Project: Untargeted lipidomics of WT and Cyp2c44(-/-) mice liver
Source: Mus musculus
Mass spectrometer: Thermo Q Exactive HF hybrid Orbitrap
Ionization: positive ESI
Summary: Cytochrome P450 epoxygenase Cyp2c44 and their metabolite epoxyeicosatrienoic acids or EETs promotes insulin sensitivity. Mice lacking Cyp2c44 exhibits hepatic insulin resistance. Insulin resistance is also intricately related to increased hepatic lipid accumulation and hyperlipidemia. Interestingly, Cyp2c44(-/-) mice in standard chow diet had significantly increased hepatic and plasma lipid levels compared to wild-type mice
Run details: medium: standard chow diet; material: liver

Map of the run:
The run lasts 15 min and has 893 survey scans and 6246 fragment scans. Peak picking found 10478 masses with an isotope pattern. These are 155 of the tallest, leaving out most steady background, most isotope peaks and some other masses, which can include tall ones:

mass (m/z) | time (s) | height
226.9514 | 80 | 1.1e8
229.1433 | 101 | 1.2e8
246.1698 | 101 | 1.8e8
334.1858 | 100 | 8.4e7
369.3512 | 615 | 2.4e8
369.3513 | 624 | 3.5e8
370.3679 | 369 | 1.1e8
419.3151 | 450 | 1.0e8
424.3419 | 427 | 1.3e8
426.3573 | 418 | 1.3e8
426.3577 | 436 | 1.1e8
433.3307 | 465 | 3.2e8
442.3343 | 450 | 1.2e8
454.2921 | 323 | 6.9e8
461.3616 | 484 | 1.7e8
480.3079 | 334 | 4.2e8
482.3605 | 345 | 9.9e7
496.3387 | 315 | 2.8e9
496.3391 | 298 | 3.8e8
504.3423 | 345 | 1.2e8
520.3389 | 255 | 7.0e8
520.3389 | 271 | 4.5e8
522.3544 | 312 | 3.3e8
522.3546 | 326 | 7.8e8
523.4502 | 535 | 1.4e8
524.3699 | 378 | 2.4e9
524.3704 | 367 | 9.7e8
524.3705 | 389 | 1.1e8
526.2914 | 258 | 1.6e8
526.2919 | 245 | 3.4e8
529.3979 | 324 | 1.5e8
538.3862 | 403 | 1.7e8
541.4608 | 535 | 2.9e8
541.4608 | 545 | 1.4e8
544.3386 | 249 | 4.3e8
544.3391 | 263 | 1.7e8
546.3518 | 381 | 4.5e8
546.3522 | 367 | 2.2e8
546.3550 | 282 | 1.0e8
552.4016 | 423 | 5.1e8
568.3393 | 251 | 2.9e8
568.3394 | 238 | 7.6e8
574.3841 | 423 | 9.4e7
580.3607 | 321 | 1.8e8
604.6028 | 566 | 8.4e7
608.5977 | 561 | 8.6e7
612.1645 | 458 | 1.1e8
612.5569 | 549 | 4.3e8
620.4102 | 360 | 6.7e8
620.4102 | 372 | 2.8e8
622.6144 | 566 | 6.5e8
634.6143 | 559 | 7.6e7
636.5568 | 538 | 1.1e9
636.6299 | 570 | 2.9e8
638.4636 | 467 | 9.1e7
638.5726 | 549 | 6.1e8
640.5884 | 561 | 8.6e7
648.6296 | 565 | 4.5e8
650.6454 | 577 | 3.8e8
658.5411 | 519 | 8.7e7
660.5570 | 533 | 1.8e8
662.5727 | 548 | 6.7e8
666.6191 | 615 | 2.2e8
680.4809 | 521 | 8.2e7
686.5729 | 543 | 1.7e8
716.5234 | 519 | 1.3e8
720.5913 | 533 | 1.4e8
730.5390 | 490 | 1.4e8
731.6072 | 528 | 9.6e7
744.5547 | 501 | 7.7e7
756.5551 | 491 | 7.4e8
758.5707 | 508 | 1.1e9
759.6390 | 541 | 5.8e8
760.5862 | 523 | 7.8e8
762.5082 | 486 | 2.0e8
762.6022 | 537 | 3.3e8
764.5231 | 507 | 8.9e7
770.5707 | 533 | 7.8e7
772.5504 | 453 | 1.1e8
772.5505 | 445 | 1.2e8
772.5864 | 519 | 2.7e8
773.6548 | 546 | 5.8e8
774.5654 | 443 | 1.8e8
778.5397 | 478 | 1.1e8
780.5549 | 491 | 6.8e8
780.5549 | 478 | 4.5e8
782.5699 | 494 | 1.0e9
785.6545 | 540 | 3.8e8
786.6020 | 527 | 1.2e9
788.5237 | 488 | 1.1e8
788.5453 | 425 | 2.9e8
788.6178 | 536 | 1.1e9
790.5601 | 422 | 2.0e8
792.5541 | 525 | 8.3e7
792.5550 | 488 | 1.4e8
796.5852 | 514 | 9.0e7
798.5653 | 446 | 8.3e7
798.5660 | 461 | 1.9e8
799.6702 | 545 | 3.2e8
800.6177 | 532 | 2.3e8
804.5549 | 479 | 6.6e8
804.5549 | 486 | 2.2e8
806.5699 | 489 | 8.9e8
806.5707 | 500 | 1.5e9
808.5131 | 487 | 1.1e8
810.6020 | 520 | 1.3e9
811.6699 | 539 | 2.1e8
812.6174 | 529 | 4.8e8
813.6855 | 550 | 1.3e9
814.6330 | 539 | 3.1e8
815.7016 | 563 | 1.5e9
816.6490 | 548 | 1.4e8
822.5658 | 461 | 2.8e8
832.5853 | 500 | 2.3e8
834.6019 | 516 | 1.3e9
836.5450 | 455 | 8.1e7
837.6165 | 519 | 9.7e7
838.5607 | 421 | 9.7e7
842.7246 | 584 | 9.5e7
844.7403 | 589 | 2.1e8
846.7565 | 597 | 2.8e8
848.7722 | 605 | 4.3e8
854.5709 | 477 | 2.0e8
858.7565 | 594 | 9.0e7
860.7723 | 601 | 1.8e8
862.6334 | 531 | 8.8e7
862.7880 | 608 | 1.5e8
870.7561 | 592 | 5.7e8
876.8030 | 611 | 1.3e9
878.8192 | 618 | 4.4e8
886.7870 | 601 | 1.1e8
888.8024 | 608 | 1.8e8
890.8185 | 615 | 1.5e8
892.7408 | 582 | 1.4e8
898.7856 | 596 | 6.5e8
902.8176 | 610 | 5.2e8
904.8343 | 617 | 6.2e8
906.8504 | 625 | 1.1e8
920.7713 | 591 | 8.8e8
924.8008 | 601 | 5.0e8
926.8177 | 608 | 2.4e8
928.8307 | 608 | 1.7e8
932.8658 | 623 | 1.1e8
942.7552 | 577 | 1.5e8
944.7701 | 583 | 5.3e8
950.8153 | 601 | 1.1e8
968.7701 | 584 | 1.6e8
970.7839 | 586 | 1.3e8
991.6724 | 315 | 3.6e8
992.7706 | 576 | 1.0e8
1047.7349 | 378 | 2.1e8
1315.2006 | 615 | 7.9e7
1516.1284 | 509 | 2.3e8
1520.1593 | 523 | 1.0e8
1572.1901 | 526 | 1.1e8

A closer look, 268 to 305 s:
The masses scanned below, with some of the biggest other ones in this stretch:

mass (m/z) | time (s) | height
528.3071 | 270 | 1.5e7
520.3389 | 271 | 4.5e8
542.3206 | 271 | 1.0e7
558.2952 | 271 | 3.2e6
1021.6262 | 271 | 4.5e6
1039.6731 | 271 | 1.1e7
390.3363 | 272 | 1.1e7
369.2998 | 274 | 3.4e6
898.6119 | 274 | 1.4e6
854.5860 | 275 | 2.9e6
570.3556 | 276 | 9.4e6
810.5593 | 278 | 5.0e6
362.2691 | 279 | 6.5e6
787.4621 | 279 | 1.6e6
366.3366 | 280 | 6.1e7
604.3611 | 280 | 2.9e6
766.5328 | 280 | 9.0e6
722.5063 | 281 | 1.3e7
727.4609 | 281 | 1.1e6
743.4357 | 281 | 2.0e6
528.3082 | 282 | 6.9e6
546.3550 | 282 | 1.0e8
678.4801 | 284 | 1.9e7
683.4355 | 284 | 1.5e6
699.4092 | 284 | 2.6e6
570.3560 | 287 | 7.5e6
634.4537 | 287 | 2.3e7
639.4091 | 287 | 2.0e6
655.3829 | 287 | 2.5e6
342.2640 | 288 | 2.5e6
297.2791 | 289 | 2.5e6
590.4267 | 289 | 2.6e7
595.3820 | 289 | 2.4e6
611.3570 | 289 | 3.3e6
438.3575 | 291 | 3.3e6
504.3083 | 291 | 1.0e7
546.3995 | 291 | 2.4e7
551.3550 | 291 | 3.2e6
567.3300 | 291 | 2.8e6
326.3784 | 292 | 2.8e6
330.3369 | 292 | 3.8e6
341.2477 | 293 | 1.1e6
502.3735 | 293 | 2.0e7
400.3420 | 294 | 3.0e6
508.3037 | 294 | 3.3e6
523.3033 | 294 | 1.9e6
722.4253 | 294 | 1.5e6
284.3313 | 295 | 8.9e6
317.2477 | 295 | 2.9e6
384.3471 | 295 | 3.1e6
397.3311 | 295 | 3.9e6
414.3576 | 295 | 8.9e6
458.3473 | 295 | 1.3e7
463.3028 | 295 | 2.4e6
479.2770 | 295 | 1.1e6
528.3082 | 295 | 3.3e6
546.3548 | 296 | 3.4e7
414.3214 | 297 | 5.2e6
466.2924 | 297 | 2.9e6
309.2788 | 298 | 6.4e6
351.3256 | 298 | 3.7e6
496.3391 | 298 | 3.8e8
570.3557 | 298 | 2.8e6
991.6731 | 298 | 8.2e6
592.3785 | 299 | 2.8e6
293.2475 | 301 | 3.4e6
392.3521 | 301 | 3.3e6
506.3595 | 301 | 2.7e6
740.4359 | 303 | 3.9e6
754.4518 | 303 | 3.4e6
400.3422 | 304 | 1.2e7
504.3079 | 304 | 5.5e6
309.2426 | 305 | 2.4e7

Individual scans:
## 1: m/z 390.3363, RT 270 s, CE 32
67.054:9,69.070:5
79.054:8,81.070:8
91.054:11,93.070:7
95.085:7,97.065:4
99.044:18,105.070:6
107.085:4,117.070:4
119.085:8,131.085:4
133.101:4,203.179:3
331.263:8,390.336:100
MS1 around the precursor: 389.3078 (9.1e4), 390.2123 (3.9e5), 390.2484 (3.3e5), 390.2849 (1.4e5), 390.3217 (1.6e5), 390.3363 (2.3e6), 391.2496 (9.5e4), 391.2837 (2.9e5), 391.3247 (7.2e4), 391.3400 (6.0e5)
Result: Probably FA 20:4 ester of choline, C25H44NO2, as [M]+.
Peak assignments: m/z 390.336 C25H44NO2+ (precursor); m/z 331.263 C22H35O2+ (loss of C3H9N); m/z 203.179 C15H23+; m/z 133.101 C10H13+; m/z 131.085 C10H11+; m/z 119.085 C9H11+; m/z 117.070 C9H9+; m/z 107.085 C8H11+; m/z 105.070 C8H9+; m/z 99.044 C5H7O2+; m/z 97.065 C6H9O+; m/z 95.085 C7H11+; m/z 93.070 C7H9+; m/z 91.054 C7H7+; m/z 81.070 C6H9+; m/z 79.054 C6H7+; m/z 69.070 C5H9+; m/z 67.054 C5H7+

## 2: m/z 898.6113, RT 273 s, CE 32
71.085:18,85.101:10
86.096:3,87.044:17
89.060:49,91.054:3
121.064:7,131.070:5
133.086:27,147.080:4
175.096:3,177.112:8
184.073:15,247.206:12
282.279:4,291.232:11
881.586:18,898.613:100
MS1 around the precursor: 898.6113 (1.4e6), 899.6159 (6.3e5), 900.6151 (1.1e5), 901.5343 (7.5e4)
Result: Precursor loses NH3 to 881.586. Low-mass fragments fit 91.054 C7H7+, 89.060 C4H9O2+, 87.044 C4H7O2+, 86.096 C5H12N+, 85.101 C6H13+, 71.085 C5H11+. Commonly read as 89.060 (polyethylene glycol unit), though other structures fit. No confident formula. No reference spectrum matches.

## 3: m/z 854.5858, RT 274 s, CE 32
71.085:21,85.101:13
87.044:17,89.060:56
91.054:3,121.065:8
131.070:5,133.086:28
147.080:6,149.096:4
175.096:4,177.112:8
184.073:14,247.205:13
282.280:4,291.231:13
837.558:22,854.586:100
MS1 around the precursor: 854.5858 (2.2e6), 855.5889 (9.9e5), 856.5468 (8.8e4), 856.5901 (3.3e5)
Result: Tentatively CCCCCCCCCc1ccc(OCCOCCOCCOCCOCCOCCOCCOCCOCCOCCOCCOCCOCCOCCO)cc1 or a related isomer (C43H80O15, [M+NH4]+).
Peak assignments: m/z 854.586 C43H84NO15+ (precursor); m/z 837.558 C43H81O15+ (loss of NH3); m/z 291.231 C19H31O2+; m/z 282.280 C18H36NO+; m/z 247.205 C17H27O+; m/z 177.112 C8H17O4+; m/z 175.096 C8H15O4+; m/z 149.096 C10H13O+; m/z 147.080 C10H11O+; m/z 133.086 C6H13O3+; m/z 131.070 C6H11O3+; m/z 121.065 C8H9O+; m/z 91.054 C7H7+; m/z 89.060 C4H9O2+; m/z 87.044 C4H7O2+; m/z 85.101 C6H13+; m/z 71.085 C5H11+
Ranked candidates for C43H80O15 [M+NH4]+: CCCCCCCCCc1ccc(OCCOCCOCCOCCOCCOCCOCCOCCOCCOCCOCCOCCOCCOCCO)cc1: 33%; CCC(C)CCC(CC)c1ccc(OCCOCCOCCOCCOCCOCCOCCOCCOCCOCCOCCOCCOCCOCCO)cc1: 6%; CCCCCCC(C)(C)c1ccc(OCCOCCOCCOCCOCCOCCOCCOCCOCCOCCOCCOCCOCCOCCO)cc1: 4%; not listed: 57%

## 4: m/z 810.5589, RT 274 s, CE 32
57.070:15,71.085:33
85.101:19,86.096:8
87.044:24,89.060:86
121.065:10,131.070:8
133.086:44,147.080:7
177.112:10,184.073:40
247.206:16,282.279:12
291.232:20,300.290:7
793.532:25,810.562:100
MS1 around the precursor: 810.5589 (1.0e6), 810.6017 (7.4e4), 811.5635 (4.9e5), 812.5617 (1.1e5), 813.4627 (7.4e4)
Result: Precursor loses NH3 to 793.532. Low-mass fragments fit 89.060 C4H9O2+, 87.044 C4H7O2+, 86.096 C5H12N+, 85.101 C6H13+, 71.085 C5H11+, 57.070 C4H9+. Commonly read as 89.060 (polyethylene glycol unit), though other structures fit. No confident formula. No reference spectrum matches.

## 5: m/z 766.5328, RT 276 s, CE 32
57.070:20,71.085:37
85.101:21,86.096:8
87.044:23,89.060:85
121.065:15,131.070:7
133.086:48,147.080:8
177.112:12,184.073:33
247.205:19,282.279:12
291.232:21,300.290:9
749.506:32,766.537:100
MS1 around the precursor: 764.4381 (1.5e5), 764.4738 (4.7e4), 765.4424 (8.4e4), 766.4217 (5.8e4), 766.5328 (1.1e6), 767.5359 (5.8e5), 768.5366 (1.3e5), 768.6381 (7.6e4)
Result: Precursor loses NH3 to 749.506. Low-mass fragments fit 89.060 C4H9O2+, 87.044 C4H7O2+, 86.096 C5H12N+, 85.101 C6H13+, 71.085 C5H11+, 57.070 C4H9+. Commonly read as 89.060 (polyethylene glycol unit), though other structures fit. No confident formula. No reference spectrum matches.

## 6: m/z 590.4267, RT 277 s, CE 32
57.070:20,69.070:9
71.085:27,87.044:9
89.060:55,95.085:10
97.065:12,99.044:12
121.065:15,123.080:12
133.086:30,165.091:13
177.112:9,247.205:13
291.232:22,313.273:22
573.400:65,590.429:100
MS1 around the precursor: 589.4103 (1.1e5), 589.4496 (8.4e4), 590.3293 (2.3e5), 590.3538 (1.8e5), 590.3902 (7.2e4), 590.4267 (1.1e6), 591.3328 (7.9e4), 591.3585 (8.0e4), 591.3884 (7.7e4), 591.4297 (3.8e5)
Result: [M+NH4]+ of C31H56O9; best candidate, uncertain: CCCCCCCCCc1ccc(OCCOCCOCCOCCOCCOCCOCCOCCO)cc1.
Peak assignments: m/z 590.429 C31H60NO9+ (precursor); m/z 573.400 C31H57O9+ (loss of NH3); m/z 313.273 C19H37O3+; m/z 291.232 C19H31O2+; m/z 247.205 C17H27O+; m/z 165.091 C10H13O2+; m/z 121.065 C8H9O+; m/z 99.044 C5H7O2+; m/z 97.065 C6H9O+; m/z 95.085 C7H11+; m/z 87.044 C4H7O2+; m/z 71.085 C5H11+; m/z 69.070 C5H9+; m/z 57.070 C4H9+
Ranked candidates for C31H56O9 [M+NH4]+: CCCCCCCCCc1ccc(OCCOCCOCCOCCOCCOCCOCCOCCO)cc1: 68%; not listed: 32%

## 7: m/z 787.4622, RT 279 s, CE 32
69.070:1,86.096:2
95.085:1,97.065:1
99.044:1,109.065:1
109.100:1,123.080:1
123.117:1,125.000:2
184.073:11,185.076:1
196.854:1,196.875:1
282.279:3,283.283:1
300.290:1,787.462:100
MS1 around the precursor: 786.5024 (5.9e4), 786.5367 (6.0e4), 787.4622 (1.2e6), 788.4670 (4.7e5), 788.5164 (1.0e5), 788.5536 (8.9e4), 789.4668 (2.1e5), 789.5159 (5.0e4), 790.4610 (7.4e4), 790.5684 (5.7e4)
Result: Low-mass fragments fit 109.100 C8H13+, 95.085 C7H11+, 86.096 C5H12N+, 69.070 C5H9+. No confident formula. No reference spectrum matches.

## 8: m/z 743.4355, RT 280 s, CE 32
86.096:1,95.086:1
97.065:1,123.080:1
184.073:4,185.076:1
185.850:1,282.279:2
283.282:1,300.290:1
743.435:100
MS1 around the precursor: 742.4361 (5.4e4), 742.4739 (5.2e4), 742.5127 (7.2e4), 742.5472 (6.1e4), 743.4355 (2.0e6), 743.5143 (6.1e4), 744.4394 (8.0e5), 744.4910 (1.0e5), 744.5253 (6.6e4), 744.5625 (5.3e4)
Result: Low-mass fragments fit 95.086 C7H11+, 86.096 C5H12N+. No confident formula. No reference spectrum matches.

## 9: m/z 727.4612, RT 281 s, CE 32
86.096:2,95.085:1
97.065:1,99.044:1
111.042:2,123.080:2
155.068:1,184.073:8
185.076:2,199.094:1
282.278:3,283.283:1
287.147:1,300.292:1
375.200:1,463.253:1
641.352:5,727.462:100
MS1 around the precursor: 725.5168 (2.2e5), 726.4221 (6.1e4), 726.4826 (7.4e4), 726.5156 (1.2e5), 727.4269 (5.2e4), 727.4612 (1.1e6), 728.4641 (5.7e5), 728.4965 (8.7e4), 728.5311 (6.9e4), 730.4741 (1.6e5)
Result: Low-mass fragments fit 95.085 C7H11+, 86.096 C5H12N+. No confident formula. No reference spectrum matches.

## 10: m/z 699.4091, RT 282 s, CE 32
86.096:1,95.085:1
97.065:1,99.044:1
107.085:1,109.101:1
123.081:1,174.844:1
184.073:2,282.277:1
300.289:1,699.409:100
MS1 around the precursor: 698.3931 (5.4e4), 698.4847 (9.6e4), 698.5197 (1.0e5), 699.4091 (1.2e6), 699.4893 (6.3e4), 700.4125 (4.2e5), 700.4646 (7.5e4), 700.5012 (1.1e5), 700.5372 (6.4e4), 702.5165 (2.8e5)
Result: Low-mass fragments fit 109.101 C8H13+, 107.085 C8H11+, 95.085 C7H11+, 86.096 C5H12N+. No confident formula. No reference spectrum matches.

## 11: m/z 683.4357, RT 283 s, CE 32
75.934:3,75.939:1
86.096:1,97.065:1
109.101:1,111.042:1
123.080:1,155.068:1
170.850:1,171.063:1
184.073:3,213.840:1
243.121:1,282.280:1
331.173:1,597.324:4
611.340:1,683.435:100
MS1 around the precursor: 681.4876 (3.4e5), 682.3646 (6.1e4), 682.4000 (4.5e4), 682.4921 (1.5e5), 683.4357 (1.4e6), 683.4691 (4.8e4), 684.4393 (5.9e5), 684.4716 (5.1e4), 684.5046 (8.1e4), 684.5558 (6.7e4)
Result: Low-mass fragments fit 109.101 C8H13+, 86.096 C5H12N+. No confident formula. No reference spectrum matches.

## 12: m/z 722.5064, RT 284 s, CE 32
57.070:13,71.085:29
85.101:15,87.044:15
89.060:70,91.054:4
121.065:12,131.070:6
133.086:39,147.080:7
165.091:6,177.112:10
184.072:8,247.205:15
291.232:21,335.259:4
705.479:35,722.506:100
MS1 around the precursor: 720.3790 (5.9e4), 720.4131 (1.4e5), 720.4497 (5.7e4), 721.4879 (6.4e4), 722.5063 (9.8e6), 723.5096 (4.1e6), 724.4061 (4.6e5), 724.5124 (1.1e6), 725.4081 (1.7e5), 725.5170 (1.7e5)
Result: Tentatively CCCCCCCCCc1ccc(OCCOCCOCCOCCOCCOCCOCCOCCOCCOCCOCCO)cc1 or a related isomer (C37H68O12, [M+NH4]+). Likely class: Phenol ethers.
Peak assignments: m/z 722.506 C37H72NO12+ (precursor); m/z 705.479 C37H69O12+ (loss of NH3); m/z 335.259 C21H35O3+; m/z 291.232 C19H31O2+; m/z 247.205 C17H27O+; m/z 177.112 C8H17O4+; m/z 165.091 C10H13O2+; m/z 147.080 C10H11O+; m/z 133.086 C6H13O3+; m/z 131.070 C6H11O3+; m/z 121.065 C8H9O+; m/z 91.054 C7H7+; m/z 89.060 C4H9O2+; m/z 87.044 C4H7O2+; m/z 85.101 C6H13+; m/z 71.085 C5H11+; m/z 57.070 C4H9+
Ranked candidates for C37H68O12 [M+NH4]+: CCCCCCCCCc1ccc(OCCOCCOCCOCCOCCOCCOCCOCCOCCOCCOCCO)cc1: 37%; CCCCCCC(C)(C)c1ccc(OCCOCCOCCOCCOCCOCCOCCOCCOCCOCCOCCO)cc1: 11%; CCC(C)CCC(CC)c1ccc(OCCOCCOCCOCCOCCOCCOCCOCCOCCOCCOCCO)cc1: 6%; not listed: 46%

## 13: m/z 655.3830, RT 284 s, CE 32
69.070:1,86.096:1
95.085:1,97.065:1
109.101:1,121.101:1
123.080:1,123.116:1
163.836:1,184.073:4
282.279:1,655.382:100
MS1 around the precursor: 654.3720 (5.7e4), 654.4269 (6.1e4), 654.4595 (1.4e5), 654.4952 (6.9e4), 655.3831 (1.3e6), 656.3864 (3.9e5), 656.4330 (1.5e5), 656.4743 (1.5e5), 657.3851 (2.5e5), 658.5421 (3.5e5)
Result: Low-mass fragments fit 109.101 C8H13+, 95.085 C7H11+, 86.096 C5H12N+, 69.070 C5H9+. No confident formula. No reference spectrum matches.

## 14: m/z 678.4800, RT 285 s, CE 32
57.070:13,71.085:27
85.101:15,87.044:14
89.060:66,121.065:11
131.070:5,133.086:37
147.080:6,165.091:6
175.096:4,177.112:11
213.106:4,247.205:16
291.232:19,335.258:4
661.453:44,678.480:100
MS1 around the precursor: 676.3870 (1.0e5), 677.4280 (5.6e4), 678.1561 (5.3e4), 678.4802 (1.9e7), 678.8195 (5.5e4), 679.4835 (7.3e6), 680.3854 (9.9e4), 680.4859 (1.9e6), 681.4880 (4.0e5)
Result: C35H68NO11+; most likely C35H64O11 as [M+NH4]+. No structure assigned. Likely class: Phenol ethers.
Peak assignments: m/z 678.480 C35H68NO11+ (precursor); m/z 661.453 C35H65O11+ (loss of NH3); m/z 335.258 C21H35O3+; m/z 291.232 C19H31O2+; m/z 247.205 C17H27O+; m/z 177.112 C8H17O4+; m/z 175.096 C8H15O4+; m/z 165.091 C10H13O2+; m/z 147.080 C10H11O+; m/z 133.086 C6H13O3+; m/z 131.070 C6H11O3+; m/z 121.065 C8H9O+; m/z 89.060 C4H9O2+; m/z 87.044 C4H7O2+; m/z 85.101 C6H13+; m/z 71.085 C5H11+; m/z 57.070 C4H9+
Ranked candidates for C35H64O11 [M+NH4]+: CCCCCCCCCc1ccc(OCCOCCOCCOCCOCCOCCOCCOCCOCCOCCO)cc1: 29%; CCCCCCC(C)(C)c1ccc(OCCOCCOCCOCCOCCOCCOCCOCCOCCOCCO)cc1: 14%; CC(C)C(C)CC(C)(C)c1ccc(OCCOCCOCCOCCOCCOCCOCCOCCOCCOCCO)cc1: 6%; CC(C)CCCCCCc1ccc(OCCOCCOCCOCCOCCOCCOCCOCCOCCOCCO)cc1: 3%; not listed: 48%

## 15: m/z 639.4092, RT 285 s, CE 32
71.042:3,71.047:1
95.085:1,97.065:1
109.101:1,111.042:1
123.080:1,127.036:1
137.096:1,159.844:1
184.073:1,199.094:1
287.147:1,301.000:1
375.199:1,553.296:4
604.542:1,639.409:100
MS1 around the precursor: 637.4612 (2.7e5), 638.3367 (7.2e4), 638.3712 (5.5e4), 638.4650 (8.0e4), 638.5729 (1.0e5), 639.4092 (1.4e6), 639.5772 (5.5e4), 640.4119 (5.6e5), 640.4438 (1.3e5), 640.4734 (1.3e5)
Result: Low-mass fragments fit 109.101 C8H13+, 95.085 C7H11+. No confident formula. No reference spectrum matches.

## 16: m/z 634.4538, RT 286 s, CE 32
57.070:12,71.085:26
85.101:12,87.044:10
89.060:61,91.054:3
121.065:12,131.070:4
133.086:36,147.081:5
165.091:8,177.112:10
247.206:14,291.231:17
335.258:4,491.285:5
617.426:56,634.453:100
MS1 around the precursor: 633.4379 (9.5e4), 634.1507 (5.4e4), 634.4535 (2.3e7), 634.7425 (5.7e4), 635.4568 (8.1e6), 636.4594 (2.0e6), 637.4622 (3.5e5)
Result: Putatively Nonoxynol-9 (C33H60O10, [M+NH4]+): CCCCCCCCCc1ccc(OCCOCCOCCOCCOCCOCCOCCOCCOCCO)cc1. (Phenol ethers).
Peak assignments: m/z 634.453 C33H64NO10+ (precursor); m/z 617.426 C33H61O10+ (loss of NH3); m/z 491.285 C24H43O10+ from *c1ccc(OCCOCCOCCOCCOCCOCCOCCOCCOCCO)cc1; m/z 335.258 C21H35O3+ from *CCOCCOCCOc1ccc(CCCCCCCCC)cc1; m/z 291.231 C19H31O2+ from *CCOCCOc1ccc(CCCCCCCCC)cc1; m/z 247.206 C17H27O+ from *CCOc1ccc(CCCCCCCCC)cc1; m/z 177.112 C8H17O4+ from *CCOCCOCCOCCO; m/z 165.091 C10H13O2+; m/z 147.081 C10H11O+; m/z 133.086 C6H13O3+ from *CCOCCOCCO; m/z 131.070 C6H11O3+; m/z 121.065 C8H9O+; m/z 91.054 C7H7+ benzyl/tropylium; m/z 89.060 C4H9O2+ from *CCOCCO; m/z 87.044 C4H7O2+; m/z 85.101 C6H13+ from *CCCCCC; m/z 71.085 C5H11+ from *CCCCC; m/z 57.070 C4H9+ from *CCCC

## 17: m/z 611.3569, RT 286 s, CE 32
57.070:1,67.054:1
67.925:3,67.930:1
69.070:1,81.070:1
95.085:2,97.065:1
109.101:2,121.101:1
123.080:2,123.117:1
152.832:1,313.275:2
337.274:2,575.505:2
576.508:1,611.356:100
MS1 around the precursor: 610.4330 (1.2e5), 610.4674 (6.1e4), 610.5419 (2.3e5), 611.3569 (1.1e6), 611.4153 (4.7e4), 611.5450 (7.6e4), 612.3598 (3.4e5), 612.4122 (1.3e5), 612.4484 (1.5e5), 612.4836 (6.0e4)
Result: Comes out with scan 6, and the two masses fit one molecule, C31H56O9, as [M+NH4]+ there and [M+K]+ here. That would make the ion C31H56KO9+.
Peak assignments: m/z 611.356 C31H56KO9+ (precursor); m/z 337.274 C21H37O3+; m/z 313.275 C19H37O3+; m/z 109.101 C8H13+; m/z 97.065 C6H9O+; m/z 95.085 C7H11+; m/z 81.070 C6H9+; m/z 69.070 C5H9+; m/z 67.054 C5H7+; m/z 57.070 C4H9+

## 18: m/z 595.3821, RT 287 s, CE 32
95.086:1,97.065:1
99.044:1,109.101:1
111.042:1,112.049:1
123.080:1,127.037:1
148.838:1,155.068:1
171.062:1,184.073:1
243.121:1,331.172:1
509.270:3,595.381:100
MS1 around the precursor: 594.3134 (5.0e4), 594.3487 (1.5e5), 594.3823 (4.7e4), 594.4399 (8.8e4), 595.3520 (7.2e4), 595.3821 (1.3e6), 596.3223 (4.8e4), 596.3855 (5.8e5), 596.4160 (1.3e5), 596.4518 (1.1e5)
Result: Appears at about the same time as scan 6, and the two masses fit one molecule, C31H56O9, as [M+NH4]+ there and [M+Na]+ here. Tentatively CCCCCCCCCc1ccc(OCCOCCOCCOCCOCCOCCOCCOCCO)cc1 or a related isomer (C31H56O9, [M+Na]+). Likely class: Phenol ethers. Another ion of the same compound would help confirm this.
Peak assignments: m/z 595.381 C31H56NaO9+ (precursor); m/z 509.270 C25H42NaO9+ (loss of C6H14); m/z 331.172 C14H28NaO7+; m/z 171.062 C6H12NaO4+; m/z 155.068 C6H12NaO3+; m/z 127.037 C4H8NaO3+; m/z 111.042 C4H8NaO2+; m/z 109.101 C8H13+; m/z 99.044 C5H7O2+; m/z 97.065 C6H9O+; m/z 95.086 C7H11+

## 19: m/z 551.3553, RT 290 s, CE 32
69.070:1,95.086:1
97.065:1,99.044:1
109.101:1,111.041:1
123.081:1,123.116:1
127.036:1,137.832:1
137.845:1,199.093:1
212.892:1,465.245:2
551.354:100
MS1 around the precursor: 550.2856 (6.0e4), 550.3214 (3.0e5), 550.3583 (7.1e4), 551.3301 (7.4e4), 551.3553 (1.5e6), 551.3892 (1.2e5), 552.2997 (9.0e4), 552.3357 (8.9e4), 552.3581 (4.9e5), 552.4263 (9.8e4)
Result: Tentatively CCCCCCCCCc1ccc(OCCOCCOCCOCCOCCOCCOCCO)cc1 or a related isomer (C29H52O8, [M+Na]+). Another ion of the same compound would help confirm this.
Peak assignments: m/z 551.354 C29H52NaO8+ (precursor); m/z 465.245 C23H38NaO8+ (loss of C6H14); m/z 199.093 C8H16NaO4+; m/z 127.036 C4H8NaO3+; m/z 111.041 C4H8NaO2+; m/z 109.101 C8H13+; m/z 99.044 C5H7O2+; m/z 97.065 C6H9O+; m/z 95.086 C7H11+; m/z 69.070 C5H9+

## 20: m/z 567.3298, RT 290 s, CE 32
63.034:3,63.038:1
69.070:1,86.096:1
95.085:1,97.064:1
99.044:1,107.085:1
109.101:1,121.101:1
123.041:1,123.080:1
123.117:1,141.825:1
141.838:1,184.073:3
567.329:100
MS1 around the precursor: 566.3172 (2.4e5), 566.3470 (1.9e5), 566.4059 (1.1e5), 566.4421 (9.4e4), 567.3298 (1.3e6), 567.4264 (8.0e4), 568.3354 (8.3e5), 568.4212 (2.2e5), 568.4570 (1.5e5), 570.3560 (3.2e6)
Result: Appears at about the same time as scan 19, and together they fit one molecule, C29H52O8, as [M+Na]+ there and [M+K]+ here. Going by this scan only: Low-mass fragments fit 109.101 C8H13+, 107.085 C8H11+, 95.085 C7H11+, 86.096 C5H12N+, 69.070 C5H9+. No confident formula. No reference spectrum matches.

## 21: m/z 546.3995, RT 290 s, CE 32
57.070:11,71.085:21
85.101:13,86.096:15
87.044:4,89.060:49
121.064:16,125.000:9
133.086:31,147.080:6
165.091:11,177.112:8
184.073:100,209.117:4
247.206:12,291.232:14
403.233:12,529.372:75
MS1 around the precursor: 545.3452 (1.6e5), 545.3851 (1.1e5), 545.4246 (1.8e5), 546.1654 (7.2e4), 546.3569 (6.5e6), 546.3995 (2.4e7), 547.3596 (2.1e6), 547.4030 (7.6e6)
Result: Comes out with scan 19, and the two masses fit one molecule, C29H52O8, as [M+Na]+ there and [M+NH4]+ here. Going by this scan only: Precursor loses NH3 to 529.372. Low-mass fragments fit 89.060 C4H9O2+, 86.096 C5H12N+, 85.101 C6H13+, 71.085 C5H11+, 57.070 C4H9+. Commonly read as 89.060 (polyethylene glycol unit), though other structures fit. No confident formula. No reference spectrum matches.

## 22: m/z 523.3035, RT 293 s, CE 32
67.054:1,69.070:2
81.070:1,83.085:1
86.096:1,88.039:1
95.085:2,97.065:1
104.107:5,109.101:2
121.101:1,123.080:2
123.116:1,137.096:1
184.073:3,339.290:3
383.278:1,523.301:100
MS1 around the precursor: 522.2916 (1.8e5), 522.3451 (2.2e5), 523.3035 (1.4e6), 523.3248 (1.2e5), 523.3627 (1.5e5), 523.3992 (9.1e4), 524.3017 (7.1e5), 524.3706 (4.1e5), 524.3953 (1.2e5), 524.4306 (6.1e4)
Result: Low-mass fragments fit 109.101 C8H13+, 104.107 C5H14NO+, 95.085 C7H11+, 88.039 C3H6NO2+, 86.096 C5H12N+, 83.085 C6H11+, 81.070 C6H9+, 69.070 C5H9+, 67.054 C5H7+. Commonly read as 104.107 (choline), though other structures fit. No confident formula. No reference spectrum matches.

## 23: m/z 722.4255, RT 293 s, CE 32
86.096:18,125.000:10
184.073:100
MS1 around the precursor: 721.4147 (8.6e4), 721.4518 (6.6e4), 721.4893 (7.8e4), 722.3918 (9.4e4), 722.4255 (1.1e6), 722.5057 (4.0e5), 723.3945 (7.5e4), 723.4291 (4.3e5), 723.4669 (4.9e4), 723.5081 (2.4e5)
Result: Low-mass fragments fit 86.096 C5H12N+. Tentative formulas, best first: C35H65NO12P+ 0.44. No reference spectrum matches.

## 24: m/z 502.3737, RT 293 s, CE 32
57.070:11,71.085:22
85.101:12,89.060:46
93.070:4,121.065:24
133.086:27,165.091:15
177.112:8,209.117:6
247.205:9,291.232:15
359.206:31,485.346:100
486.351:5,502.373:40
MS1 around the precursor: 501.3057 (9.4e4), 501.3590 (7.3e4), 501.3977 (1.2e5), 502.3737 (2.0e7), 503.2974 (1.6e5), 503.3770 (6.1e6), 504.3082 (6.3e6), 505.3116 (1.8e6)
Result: C27H52NO7+; most likely C27H48O7 as [M+NH4]+. No structure assigned. Likely class: Benzene and substituted derivatives.
Peak assignments: m/z 502.373 C27H52NO7+ (precursor); m/z 485.346 C27H49O7+ (loss of NH3); m/z 359.206 C18H31O7+; m/z 247.205 C17H27O+; m/z 209.117 C12H17O3+; m/z 165.091 C10H13O2+; m/z 121.065 C8H9O+; m/z 93.070 C7H9+; m/z 85.101 C6H13+; m/z 71.085 C5H11+; m/z 57.070 C4H9+
Ranked candidates for C27H48O7 [M+NH4]+: CCCCCCC(C)(C)c1ccc(OCCOCCOCCOCCOCCOCCO)cc1: 21%; CCCCCCCCCc1ccc(OCCOCCOCCOCCOCCOCCO)cc1: 14%; not listed: 65%

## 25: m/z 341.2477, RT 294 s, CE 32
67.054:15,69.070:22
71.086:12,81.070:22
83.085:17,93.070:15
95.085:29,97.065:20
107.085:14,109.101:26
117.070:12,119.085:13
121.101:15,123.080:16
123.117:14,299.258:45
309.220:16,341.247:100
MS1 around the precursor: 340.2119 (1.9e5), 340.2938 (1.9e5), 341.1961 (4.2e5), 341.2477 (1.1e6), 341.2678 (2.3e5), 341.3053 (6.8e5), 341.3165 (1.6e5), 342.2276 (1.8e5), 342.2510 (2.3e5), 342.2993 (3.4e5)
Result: Tentative composition C23H33O2+. The spectrum may be mixed.
Peak assignments: m/z 341.247 C23H33O2+ (precursor); m/z 309.220 C22H29O+ (loss of CH4O); m/z 119.085 C9H11+; m/z 117.070 C9H9+; m/z 109.101 C8H13+; m/z 107.085 C8H11+; m/z 97.065 C6H9O+; m/z 95.085 C7H11+; m/z 93.070 C7H9+; m/z 83.085 C6H11+; m/z 81.070 C6H9+; m/z 71.086 C5H11+; m/z 69.070 C5H9+; m/z 67.054 C5H7+

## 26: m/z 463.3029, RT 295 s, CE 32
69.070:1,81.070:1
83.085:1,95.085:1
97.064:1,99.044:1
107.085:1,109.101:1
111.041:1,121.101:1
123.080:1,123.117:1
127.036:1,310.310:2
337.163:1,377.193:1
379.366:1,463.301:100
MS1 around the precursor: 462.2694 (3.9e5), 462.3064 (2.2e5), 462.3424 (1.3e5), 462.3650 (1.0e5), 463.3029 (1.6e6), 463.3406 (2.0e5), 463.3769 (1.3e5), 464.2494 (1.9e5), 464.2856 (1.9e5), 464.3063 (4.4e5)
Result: Low-mass fragments fit 109.101 C8H13+, 107.085 C8H11+, 95.085 C7H11+, 83.085 C6H11+, 81.070 C6H9+, 69.070 C5H9+. No confident formula. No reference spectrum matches.

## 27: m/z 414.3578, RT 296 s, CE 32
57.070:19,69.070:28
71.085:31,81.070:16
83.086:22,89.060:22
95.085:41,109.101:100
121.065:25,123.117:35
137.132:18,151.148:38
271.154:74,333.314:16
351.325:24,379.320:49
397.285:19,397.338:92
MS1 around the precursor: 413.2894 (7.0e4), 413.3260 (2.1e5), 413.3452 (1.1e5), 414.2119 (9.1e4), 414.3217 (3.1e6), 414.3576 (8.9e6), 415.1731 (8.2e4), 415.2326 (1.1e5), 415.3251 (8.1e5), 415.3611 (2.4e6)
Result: C24H48NO4+; most likely C24H44O4 as [M+NH4]+. No structure assigned.
Peak assignments: m/z 379.320 C24H43O3+ (loss of H2O + NH3); m/z 351.325 C23H43O2+ (loss of CH5NO2); m/z 333.314 C23H41O+; m/z 151.148 C11H19+; m/z 137.132 C10H17+; m/z 121.065 C8H9O+; m/z 109.101 C8H13+; m/z 95.085 C7H11+; m/z 83.086 C6H11+; m/z 81.070 C6H9+; m/z 71.085 C5H11+; m/z 69.070 C5H9+; m/z 57.070 C4H9+

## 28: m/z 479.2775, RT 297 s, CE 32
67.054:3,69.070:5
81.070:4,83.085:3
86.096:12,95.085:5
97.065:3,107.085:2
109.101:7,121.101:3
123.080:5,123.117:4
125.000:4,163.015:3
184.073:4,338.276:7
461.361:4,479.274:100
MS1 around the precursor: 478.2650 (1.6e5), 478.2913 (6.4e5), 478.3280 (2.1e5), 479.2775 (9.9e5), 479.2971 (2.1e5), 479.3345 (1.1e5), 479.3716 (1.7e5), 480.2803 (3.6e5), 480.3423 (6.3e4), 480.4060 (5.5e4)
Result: Low-mass fragments fit 109.101 C8H13+, 107.085 C8H11+, 95.085 C7H11+, 86.096 C5H12N+, 83.085 C6H11+, 81.070 C6H9+, 69.070 C5H9+, 67.054 C5H7+. No confident formula. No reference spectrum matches.

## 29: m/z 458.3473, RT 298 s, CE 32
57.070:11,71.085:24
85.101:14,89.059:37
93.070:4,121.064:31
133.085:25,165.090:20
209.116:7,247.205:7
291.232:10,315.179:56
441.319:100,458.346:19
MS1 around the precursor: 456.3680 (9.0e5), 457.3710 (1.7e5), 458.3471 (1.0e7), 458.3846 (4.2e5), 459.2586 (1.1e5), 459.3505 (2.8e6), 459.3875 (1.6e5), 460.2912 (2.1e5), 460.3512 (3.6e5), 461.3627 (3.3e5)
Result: Tentatively CCCCCCC(C)(C)c1ccc(OCCOCCOCCOCCOCCO)cc1 or a related isomer (C25H44O6, [M+NH4]+). Likely class: Benzene and substituted derivatives.
Peak assignments: m/z 458.346 C25H48NO6+ (precursor); m/z 441.319 C25H45O6+ (loss of NH3); m/z 315.179 C16H27O6+; m/z 247.205 C17H27O+; m/z 209.116 C12H17O3+; m/z 165.090 C10H13O2+; m/z 121.064 C8H9O+; m/z 93.070 C7H9+; m/z 85.101 C6H13+; m/z 71.085 C5H11+; m/z 57.070 C4H9+
Ranked candidates for C25H44O6 [M+NH4]+: CCCCCCC(C)(C)c1ccc(OCCOCCOCCOCCOCCO)cc1: 40%; CCCCCCCCCc1ccc(OCCOCCOCCOCCOCCO)cc1: 12%; CCC(C)CCC(CC)c1ccc(OCCOCCOCCOCCOCCO)cc1: 3%; not listed: 45%

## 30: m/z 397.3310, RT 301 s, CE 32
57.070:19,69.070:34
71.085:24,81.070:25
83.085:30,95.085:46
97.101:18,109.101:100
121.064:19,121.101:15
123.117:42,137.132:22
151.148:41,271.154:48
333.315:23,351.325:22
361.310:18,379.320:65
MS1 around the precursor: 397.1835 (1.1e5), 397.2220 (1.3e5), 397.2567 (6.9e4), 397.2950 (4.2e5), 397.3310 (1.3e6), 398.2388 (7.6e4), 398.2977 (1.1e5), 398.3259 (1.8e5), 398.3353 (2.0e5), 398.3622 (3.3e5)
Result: Appears at about the same time as scan 27, and the two masses fit one molecule, C24H44O4, as [M+NH4]+ there and [M+H]+ here. The ion is then C24H45O4+.
Peak assignments: m/z 379.320 C24H43O3+ (loss of H2O); m/z 361.310 C24H41O2+ (loss of 2 H2O); m/z 351.325 C23H43O2+ (loss of CH2O2); m/z 333.315 C23H41O+ (loss of CH2O2 + H2O); m/z 151.148 C11H19+; m/z 137.132 C10H17+; m/z 121.064 C8H9O+; m/z 109.101 C8H13+; m/z 97.101 C7H13+; m/z 95.085 C7H11+; m/z 83.085 C6H11+; m/z 81.070 C6H9+; m/z 71.085 C5H11+; m/z 69.070 C5H9+; m/z 57.070 C4H9+

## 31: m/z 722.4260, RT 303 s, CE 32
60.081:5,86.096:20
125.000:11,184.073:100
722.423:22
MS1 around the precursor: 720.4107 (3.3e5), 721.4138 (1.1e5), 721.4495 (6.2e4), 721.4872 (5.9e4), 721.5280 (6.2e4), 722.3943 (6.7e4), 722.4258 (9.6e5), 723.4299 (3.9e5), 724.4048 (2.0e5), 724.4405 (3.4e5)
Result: Level 3: related to PC 28:3;O3, with +O -CH2 (+1.9793 Da). 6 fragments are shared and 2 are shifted. Formula C35H64NO12P, [M+H]+. The formula is firmer than the structure.
Peak assignments: m/z 722.423 C35H65NO12P+ (precursor); m/z 184.073 C5H15NO4P+; m/z 125.000 C2H6O4P+; m/z 86.096 C5H12N+

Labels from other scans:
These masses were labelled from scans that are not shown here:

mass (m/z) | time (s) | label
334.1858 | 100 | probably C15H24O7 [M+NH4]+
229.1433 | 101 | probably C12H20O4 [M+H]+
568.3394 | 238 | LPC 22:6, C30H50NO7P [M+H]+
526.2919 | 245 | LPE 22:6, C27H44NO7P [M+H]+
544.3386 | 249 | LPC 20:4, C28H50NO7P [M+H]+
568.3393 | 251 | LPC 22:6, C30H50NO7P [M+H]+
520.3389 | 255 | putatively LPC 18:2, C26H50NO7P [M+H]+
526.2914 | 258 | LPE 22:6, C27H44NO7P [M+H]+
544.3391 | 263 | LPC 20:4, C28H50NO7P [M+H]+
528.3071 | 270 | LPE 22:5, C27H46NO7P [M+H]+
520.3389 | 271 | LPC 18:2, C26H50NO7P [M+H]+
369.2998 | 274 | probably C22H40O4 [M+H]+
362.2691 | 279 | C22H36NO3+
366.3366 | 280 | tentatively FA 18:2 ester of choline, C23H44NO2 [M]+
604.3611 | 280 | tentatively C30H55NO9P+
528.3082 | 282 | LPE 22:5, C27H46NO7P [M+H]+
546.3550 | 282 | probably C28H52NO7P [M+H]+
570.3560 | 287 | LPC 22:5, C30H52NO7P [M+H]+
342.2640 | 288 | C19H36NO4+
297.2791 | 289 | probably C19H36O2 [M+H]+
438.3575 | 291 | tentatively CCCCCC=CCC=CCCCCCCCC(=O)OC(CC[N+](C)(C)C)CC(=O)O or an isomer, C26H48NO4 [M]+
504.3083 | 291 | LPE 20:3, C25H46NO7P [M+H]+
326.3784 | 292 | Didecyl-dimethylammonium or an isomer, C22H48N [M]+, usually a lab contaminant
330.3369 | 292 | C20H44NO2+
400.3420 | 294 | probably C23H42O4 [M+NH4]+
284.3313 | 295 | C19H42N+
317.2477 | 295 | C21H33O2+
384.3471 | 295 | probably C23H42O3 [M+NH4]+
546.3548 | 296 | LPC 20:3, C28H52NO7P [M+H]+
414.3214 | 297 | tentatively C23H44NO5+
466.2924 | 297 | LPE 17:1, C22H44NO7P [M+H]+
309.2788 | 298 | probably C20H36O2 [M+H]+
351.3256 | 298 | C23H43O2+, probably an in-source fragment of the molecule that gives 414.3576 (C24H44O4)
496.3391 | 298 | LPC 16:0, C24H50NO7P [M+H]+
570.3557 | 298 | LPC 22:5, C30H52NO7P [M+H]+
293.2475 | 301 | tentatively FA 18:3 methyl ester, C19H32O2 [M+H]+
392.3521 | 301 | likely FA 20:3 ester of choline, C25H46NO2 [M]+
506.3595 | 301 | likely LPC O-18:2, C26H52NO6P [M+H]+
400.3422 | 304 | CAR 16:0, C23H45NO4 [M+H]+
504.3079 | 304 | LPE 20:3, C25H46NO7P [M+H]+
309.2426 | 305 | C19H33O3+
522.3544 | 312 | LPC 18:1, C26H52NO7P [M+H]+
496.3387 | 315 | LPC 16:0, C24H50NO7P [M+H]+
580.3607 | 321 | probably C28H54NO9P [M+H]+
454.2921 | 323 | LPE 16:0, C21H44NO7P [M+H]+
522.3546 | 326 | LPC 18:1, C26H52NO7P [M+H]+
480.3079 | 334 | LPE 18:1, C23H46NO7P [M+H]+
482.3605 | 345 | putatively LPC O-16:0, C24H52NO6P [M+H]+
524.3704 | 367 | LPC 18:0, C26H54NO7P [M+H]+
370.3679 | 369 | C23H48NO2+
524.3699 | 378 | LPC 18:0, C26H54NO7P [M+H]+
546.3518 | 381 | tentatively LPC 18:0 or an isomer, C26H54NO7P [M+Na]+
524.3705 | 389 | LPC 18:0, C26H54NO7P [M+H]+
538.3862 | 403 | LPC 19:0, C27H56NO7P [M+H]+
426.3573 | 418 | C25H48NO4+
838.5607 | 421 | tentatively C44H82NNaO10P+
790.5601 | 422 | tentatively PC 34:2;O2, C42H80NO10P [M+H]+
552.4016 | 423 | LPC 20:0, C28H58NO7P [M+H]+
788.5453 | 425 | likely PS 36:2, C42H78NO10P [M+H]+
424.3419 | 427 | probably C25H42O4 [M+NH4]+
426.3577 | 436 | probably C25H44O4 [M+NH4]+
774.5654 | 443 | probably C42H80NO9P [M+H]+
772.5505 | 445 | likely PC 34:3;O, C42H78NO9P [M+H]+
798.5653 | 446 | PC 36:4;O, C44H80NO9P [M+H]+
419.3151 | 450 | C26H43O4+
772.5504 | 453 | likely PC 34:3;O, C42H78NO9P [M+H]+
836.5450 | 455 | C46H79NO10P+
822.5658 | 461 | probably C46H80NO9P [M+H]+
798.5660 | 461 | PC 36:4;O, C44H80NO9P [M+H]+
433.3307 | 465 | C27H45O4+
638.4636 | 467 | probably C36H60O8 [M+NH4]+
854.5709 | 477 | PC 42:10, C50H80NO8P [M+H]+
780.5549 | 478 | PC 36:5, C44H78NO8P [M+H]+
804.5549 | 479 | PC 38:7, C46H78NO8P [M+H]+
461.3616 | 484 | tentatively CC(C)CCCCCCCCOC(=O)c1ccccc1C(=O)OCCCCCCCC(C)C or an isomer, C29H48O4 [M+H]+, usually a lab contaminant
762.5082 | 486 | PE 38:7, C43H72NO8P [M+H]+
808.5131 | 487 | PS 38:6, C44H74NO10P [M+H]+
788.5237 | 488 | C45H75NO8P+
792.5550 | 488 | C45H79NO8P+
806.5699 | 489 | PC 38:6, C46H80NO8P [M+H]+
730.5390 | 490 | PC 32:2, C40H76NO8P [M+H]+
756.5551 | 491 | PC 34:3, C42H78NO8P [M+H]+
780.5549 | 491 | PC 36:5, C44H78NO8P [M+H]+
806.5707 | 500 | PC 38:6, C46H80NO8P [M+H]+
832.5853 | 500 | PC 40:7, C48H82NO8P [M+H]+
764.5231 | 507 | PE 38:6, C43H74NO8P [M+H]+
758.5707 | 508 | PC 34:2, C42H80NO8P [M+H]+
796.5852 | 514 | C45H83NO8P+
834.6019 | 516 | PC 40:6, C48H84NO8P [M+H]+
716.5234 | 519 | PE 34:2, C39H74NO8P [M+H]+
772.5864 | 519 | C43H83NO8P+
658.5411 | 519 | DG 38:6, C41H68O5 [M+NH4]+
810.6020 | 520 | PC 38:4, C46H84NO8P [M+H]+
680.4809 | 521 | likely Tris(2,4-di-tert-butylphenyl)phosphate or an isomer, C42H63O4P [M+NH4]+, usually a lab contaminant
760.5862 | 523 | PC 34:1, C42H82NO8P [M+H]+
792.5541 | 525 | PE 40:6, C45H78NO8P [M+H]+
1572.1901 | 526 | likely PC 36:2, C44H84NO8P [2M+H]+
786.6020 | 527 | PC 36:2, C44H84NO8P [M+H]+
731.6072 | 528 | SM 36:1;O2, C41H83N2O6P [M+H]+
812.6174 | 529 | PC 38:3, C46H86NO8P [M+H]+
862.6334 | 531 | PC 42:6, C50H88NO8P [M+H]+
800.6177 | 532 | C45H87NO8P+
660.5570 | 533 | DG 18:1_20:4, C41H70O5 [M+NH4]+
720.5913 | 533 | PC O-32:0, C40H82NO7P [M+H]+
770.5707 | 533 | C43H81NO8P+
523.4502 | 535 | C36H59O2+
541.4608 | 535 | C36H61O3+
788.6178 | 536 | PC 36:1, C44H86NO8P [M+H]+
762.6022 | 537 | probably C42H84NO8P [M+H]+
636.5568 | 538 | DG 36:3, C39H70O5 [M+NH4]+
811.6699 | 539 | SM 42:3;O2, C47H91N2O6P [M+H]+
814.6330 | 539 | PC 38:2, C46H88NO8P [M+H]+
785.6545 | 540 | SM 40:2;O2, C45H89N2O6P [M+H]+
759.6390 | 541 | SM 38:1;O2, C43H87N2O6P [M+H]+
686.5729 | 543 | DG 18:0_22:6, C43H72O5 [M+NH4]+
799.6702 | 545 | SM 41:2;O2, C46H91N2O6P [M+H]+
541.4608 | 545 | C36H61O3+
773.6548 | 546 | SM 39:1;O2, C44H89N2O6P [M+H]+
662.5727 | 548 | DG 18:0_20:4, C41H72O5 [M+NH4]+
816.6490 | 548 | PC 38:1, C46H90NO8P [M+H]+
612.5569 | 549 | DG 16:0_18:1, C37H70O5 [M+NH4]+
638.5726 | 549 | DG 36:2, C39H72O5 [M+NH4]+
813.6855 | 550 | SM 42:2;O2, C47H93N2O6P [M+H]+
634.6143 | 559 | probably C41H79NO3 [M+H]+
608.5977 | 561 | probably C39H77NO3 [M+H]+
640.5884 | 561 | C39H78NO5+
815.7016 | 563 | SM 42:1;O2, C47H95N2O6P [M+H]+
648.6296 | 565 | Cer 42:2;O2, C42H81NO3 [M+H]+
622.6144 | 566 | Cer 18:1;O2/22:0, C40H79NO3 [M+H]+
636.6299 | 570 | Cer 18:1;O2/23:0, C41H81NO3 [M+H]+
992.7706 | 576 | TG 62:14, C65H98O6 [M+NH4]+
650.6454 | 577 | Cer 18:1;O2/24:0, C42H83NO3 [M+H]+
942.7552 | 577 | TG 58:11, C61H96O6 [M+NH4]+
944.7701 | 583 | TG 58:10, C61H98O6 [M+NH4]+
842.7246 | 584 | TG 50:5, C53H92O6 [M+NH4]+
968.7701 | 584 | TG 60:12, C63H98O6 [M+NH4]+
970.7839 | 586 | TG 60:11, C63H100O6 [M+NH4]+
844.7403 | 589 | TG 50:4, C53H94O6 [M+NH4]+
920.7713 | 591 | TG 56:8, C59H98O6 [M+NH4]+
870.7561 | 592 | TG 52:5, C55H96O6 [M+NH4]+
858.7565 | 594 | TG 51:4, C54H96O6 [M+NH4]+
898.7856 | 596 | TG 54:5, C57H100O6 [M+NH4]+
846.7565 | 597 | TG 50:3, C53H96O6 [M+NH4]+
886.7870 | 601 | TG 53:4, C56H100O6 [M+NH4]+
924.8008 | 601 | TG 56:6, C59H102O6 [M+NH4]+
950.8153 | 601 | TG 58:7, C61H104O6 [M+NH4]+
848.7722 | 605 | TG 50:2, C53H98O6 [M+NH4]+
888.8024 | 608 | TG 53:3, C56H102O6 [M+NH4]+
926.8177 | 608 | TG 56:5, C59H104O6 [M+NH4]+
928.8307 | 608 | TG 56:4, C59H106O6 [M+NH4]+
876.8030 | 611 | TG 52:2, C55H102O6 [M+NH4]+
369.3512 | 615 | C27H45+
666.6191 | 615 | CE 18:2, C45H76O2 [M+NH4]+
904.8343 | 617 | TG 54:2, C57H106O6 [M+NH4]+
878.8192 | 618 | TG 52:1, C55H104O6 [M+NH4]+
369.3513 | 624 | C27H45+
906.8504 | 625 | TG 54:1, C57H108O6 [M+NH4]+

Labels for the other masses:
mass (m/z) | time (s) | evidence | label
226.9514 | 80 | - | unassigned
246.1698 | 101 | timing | probably [M+NH4]+ of the molecule that gives 229.1433 (C12H20O4)
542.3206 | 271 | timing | probably [M+Na]+ of the molecule that gives 520.3389 (LPC 18:2)
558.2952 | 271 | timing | probably [M+K]+ of the molecule that gives 520.3389 (LPC 18:2)
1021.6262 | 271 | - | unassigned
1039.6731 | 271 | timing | probably [2M+H]+ of the molecule that gives 520.3389 (LPC 18:2)
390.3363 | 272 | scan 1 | likely FA 20:4 ester of choline, C25H44NO2 [M]+
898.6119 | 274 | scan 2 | unassigned
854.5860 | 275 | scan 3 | tentatively CCCCCCCCCc1ccc(OCCOCCOCCOCCOCCOCCOCCOCCOCCOCCOCCOCCOCCOCCO)cc1 or an isomer, C43H80O15 [M+NH4]+, usually a lab contaminant
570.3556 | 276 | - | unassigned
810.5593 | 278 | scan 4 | unassigned
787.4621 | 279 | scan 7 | unassigned
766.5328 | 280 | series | probably a PEG-type polymer or detergent, in a series 44.026 Da apart in neutral mass
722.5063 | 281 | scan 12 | tentatively CCCCCCCCCc1ccc(OCCOCCOCCOCCOCCOCCOCCOCCOCCOCCOCCO)cc1 or an isomer, C37H68O12 [M+NH4]+, usually a lab contaminant
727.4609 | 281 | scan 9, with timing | probably [M+Na]+ of the molecule that gives 722.5063 (C37H68O12), usually a lab contaminant
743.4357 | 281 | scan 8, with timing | probably [M+K]+ of the molecule that gives 722.5063 (C37H68O12), usually a lab contaminant
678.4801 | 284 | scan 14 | probably C35H64O11 [M+NH4]+, in a PEG-type series, so probably a contaminant
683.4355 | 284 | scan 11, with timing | probably [M+Na]+ of the molecule that gives 678.4801 (C35H64O11), in a PEG-type series, so probably a contaminant
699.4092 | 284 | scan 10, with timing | probably [M+K]+ of the molecule that gives 678.4801 (C35H64O11), in a PEG-type series, so probably a contaminant
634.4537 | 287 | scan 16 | putatively Nonoxynol-9, C33H60O10 [M+NH4]+, usually a lab contaminant
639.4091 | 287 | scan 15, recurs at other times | unassigned (perhaps background, or a peak's tail)
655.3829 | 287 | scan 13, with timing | probably [M+K]+ of the molecule that gives 634.4537 (putatively Nonoxynol-9), usually a lab contaminant
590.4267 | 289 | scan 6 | tentatively CCCCCCCCCc1ccc(OCCOCCOCCOCCOCCOCCOCCOCCO)cc1, C31H56O9 [M+NH4]+, usually a lab contaminant
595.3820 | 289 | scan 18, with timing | probably [M+Na]+ of the molecule that gives 590.4267 (tentatively CCCCCCCCCc1ccc(OCCOCCOCCOCCOCCOCCOCCOCCO)cc1), usually a lab contaminant
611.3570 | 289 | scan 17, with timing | probably [M+K]+ of the molecule that gives 590.4267 (tentatively CCCCCCCCCc1ccc(OCCOCCOCCOCCOCCOCCOCCOCCO)cc1), usually a lab contaminant
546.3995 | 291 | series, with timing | probably [M+NH4]+ of the molecule that gives 551.3550 (tentatively CCCCCCCCCc1ccc(OCCOCCOCCOCCOCCOCCOCCO)cc1 or an isomer), usually a lab contaminant
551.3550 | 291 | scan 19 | tentatively CCCCCCCCCc1ccc(OCCOCCOCCOCCOCCOCCOCCO)cc1 or an isomer, C29H52O8 [M+Na]+, usually a lab contaminant
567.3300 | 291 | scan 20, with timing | probably [M+K]+ of the molecule that gives 551.3550 (tentatively CCCCCCCCCc1ccc(OCCOCCOCCOCCOCCOCCOCCO)cc1 or an isomer), usually a lab contaminant
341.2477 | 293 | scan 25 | tentatively C23H33O2+ (the spectrum may be mixed)
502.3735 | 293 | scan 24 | probably C27H48O7 [M+NH4]+, in a PEG-type series, so probably a contaminant
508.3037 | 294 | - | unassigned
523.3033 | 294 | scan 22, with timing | probably [M+K]+ of the molecule that gives 502.3735 (C27H48O7), in a PEG-type series, so probably a contaminant
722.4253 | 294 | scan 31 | probably C35H64NO12P [M+H]+
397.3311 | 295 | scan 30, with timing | probably [M+H]+ of the molecule that gives 414.3576 (C24H44O4)
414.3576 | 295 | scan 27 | probably C24H44O4 [M+NH4]+
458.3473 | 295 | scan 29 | tentatively CCCCCCC(C)(C)c1ccc(OCCOCCOCCOCCOCCO)cc1 or an isomer, C25H44O6 [M+NH4]+, usually a lab contaminant
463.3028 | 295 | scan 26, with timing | probably [M+Na]+ of the molecule that gives 458.3473 (tentatively CCCCCCC(C)(C)c1ccc(OCCOCCOCCOCCOCCO)cc1 or an isomer), usually a lab contaminant
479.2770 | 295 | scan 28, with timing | probably [M+K]+ of the molecule that gives 458.3473 (tentatively CCCCCCC(C)(C)c1ccc(OCCOCCOCCOCCOCCO)cc1 or an isomer), usually a lab contaminant
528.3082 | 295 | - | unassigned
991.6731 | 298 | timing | probably [2M+H]+ of the molecule that gives 496.3391 (LPC 16:0)
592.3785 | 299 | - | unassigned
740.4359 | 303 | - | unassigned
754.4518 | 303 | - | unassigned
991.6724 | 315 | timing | probably [2M+H]+ of the molecule that gives 496.3387 (LPC 16:0)
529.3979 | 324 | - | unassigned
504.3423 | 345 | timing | probably [M+Na]+ of the molecule that gives 482.3605 (putatively LPC O-16:0)
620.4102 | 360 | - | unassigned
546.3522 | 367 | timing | probably [M+Na]+ of the molecule that gives 524.3704 (LPC 18:0)
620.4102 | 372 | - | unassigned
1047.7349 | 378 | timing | probably [2M+H]+ of the molecule that gives 524.3699 (LPC 18:0)
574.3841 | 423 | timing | probably [M+Na]+ of the molecule that gives 552.4016 (LPC 20:0)
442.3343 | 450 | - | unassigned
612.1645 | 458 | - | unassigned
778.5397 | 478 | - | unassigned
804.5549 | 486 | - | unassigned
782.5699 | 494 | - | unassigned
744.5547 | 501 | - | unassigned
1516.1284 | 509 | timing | probably [2M+H]+ of the molecule that gives 758.5707 (PC 34:2)
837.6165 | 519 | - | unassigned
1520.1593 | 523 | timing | probably [2M+H]+ of the molecule that gives 760.5862 (PC 34:1)
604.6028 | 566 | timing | probably [M+H-H2O]+ of the molecule that gives 622.6144 (Cer 18:1;O2/22:0)
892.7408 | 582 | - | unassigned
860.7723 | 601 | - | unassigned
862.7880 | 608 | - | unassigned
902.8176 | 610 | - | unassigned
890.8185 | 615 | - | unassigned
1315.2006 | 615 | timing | probably [2M+NH4]+ of the molecule that gives 666.6191 (CE 18:2)
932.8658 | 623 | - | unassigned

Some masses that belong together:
- At 101 s, 2 masses probably come from one molecule, C12H20O4: 229.1433 [M+H]+ and 246.1698 [M+NH4]+.
- At 271 s, 4 masses probably come from one molecule, LPC 18:2 (C26H50NO7P): 520.3389 [M+H]+, 542.3206 [M+Na]+, 558.2952 [M+K]+ and 1039.6731 [2M+H]+.
- At 281 s, 3 masses probably come from one molecule, tentatively CCCCCCCCCc1ccc(OCCOCCOCCOCCOCCOCCOCCOCCOCCOCCOCCO)cc1 or an isomer (C37H68O12), usually a lab contaminant: 722.5063 [M+NH4]+, 727.4609 [M+Na]+ and 743.4357 [M+K]+.
- At 284 s, 3 masses probably come from one molecule, C35H64O11, in a PEG-type series, so probably a contaminant: 678.4801 [M+NH4]+, 683.4355 [M+Na]+ and 699.4092 [M+K]+.
- At 287 s, 2 masses probably come from one molecule, putatively Nonoxynol-9 (C33H60O10), usually a lab contaminant: 634.4537 [M+NH4]+ and 655.3829 [M+K]+.
- At 289 s, 3 masses probably come from one molecule, tentatively CCCCCCCCCc1ccc(OCCOCCOCCOCCOCCOCCOCCOCCO)cc1 (C31H56O9), usually a lab contaminant: 590.4267 [M+NH4]+, 595.3820 [M+Na]+ and 611.3570 [M+K]+.
- At 291 s, 3 masses probably come from one molecule, tentatively CCCCCCCCCc1ccc(OCCOCCOCCOCCOCCOCCOCCO)cc1 or an isomer (C29H52O8), usually a lab contaminant: 551.3550 [M+Na]+, 546.3995 [M+NH4]+ and 567.3300 [M+K]+.
- At 293 s, 2 masses probably come from one molecule, C27H48O7, in a PEG-type series, so probably a contaminant: 502.3735 [M+NH4]+ and 523.3033 [M+K]+.
- At 295 s, 3 masses probably come from one molecule, tentatively CCCCCCC(C)(C)c1ccc(OCCOCCOCCOCCOCCO)cc1 or an isomer (C25H44O6), usually a lab contaminant: 458.3473 [M+NH4]+, 463.3028 [M+Na]+ and 479.2770 [M+K]+.
- At 295 s, 3 masses probably come from one molecule, C24H44O4: 414.3576 [M+NH4]+, 397.3311 [M+H]+ and 351.3256 fragment.
- At 298 s, 2 masses probably come from one molecule, LPC 16:0 (C24H50NO7P): 496.3391 [M+H]+ and 991.6731 [2M+H]+.
- At 315 s, 2 masses probably come from one molecule, LPC 16:0 (C24H50NO7P): 496.3387 [M+H]+ and 991.6724 [2M+H]+.
- At 345 s, 2 masses probably come from one molecule, putatively LPC O-16:0 (C24H52NO6P): 482.3605 [M+H]+ and 504.3423 [M+Na]+.
- At 367 s, 2 masses probably come from one molecule, LPC 18:0 (C26H54NO7P): 524.3704 [M+H]+ and 546.3522 [M+Na]+.
- At 378 s, 2 masses probably come from one molecule, LPC 18:0 (C26H54NO7P): 524.3699 [M+H]+ and 1047.7349 [2M+H]+.
- At 423 s, 2 masses probably come from one molecule, LPC 20:0 (C28H58NO7P): 552.4016 [M+H]+ and 574.3841 [M+Na]+.
- At 508 s, 2 masses probably come from one molecule, PC 34:2 (C42H80NO8P): 758.5707 [M+H]+ and 1516.1284 [2M+H]+.
- At 523 s, 2 masses probably come from one molecule, PC 34:1 (C42H82NO8P): 760.5862 [M+H]+ and 1520.1593 [2M+H]+.
- At 566 s, 2 masses probably come from one molecule, Cer 18:1;O2/22:0 (C40H79NO3): 622.6144 [M+H]+ and 604.6028 [M+H-H2O]+.
- At 615 s, 2 masses probably come from one molecule, CE 18:2 (C45H76O2): 666.6191 [M+NH4]+ and 1315.2006 [2M+NH4]+.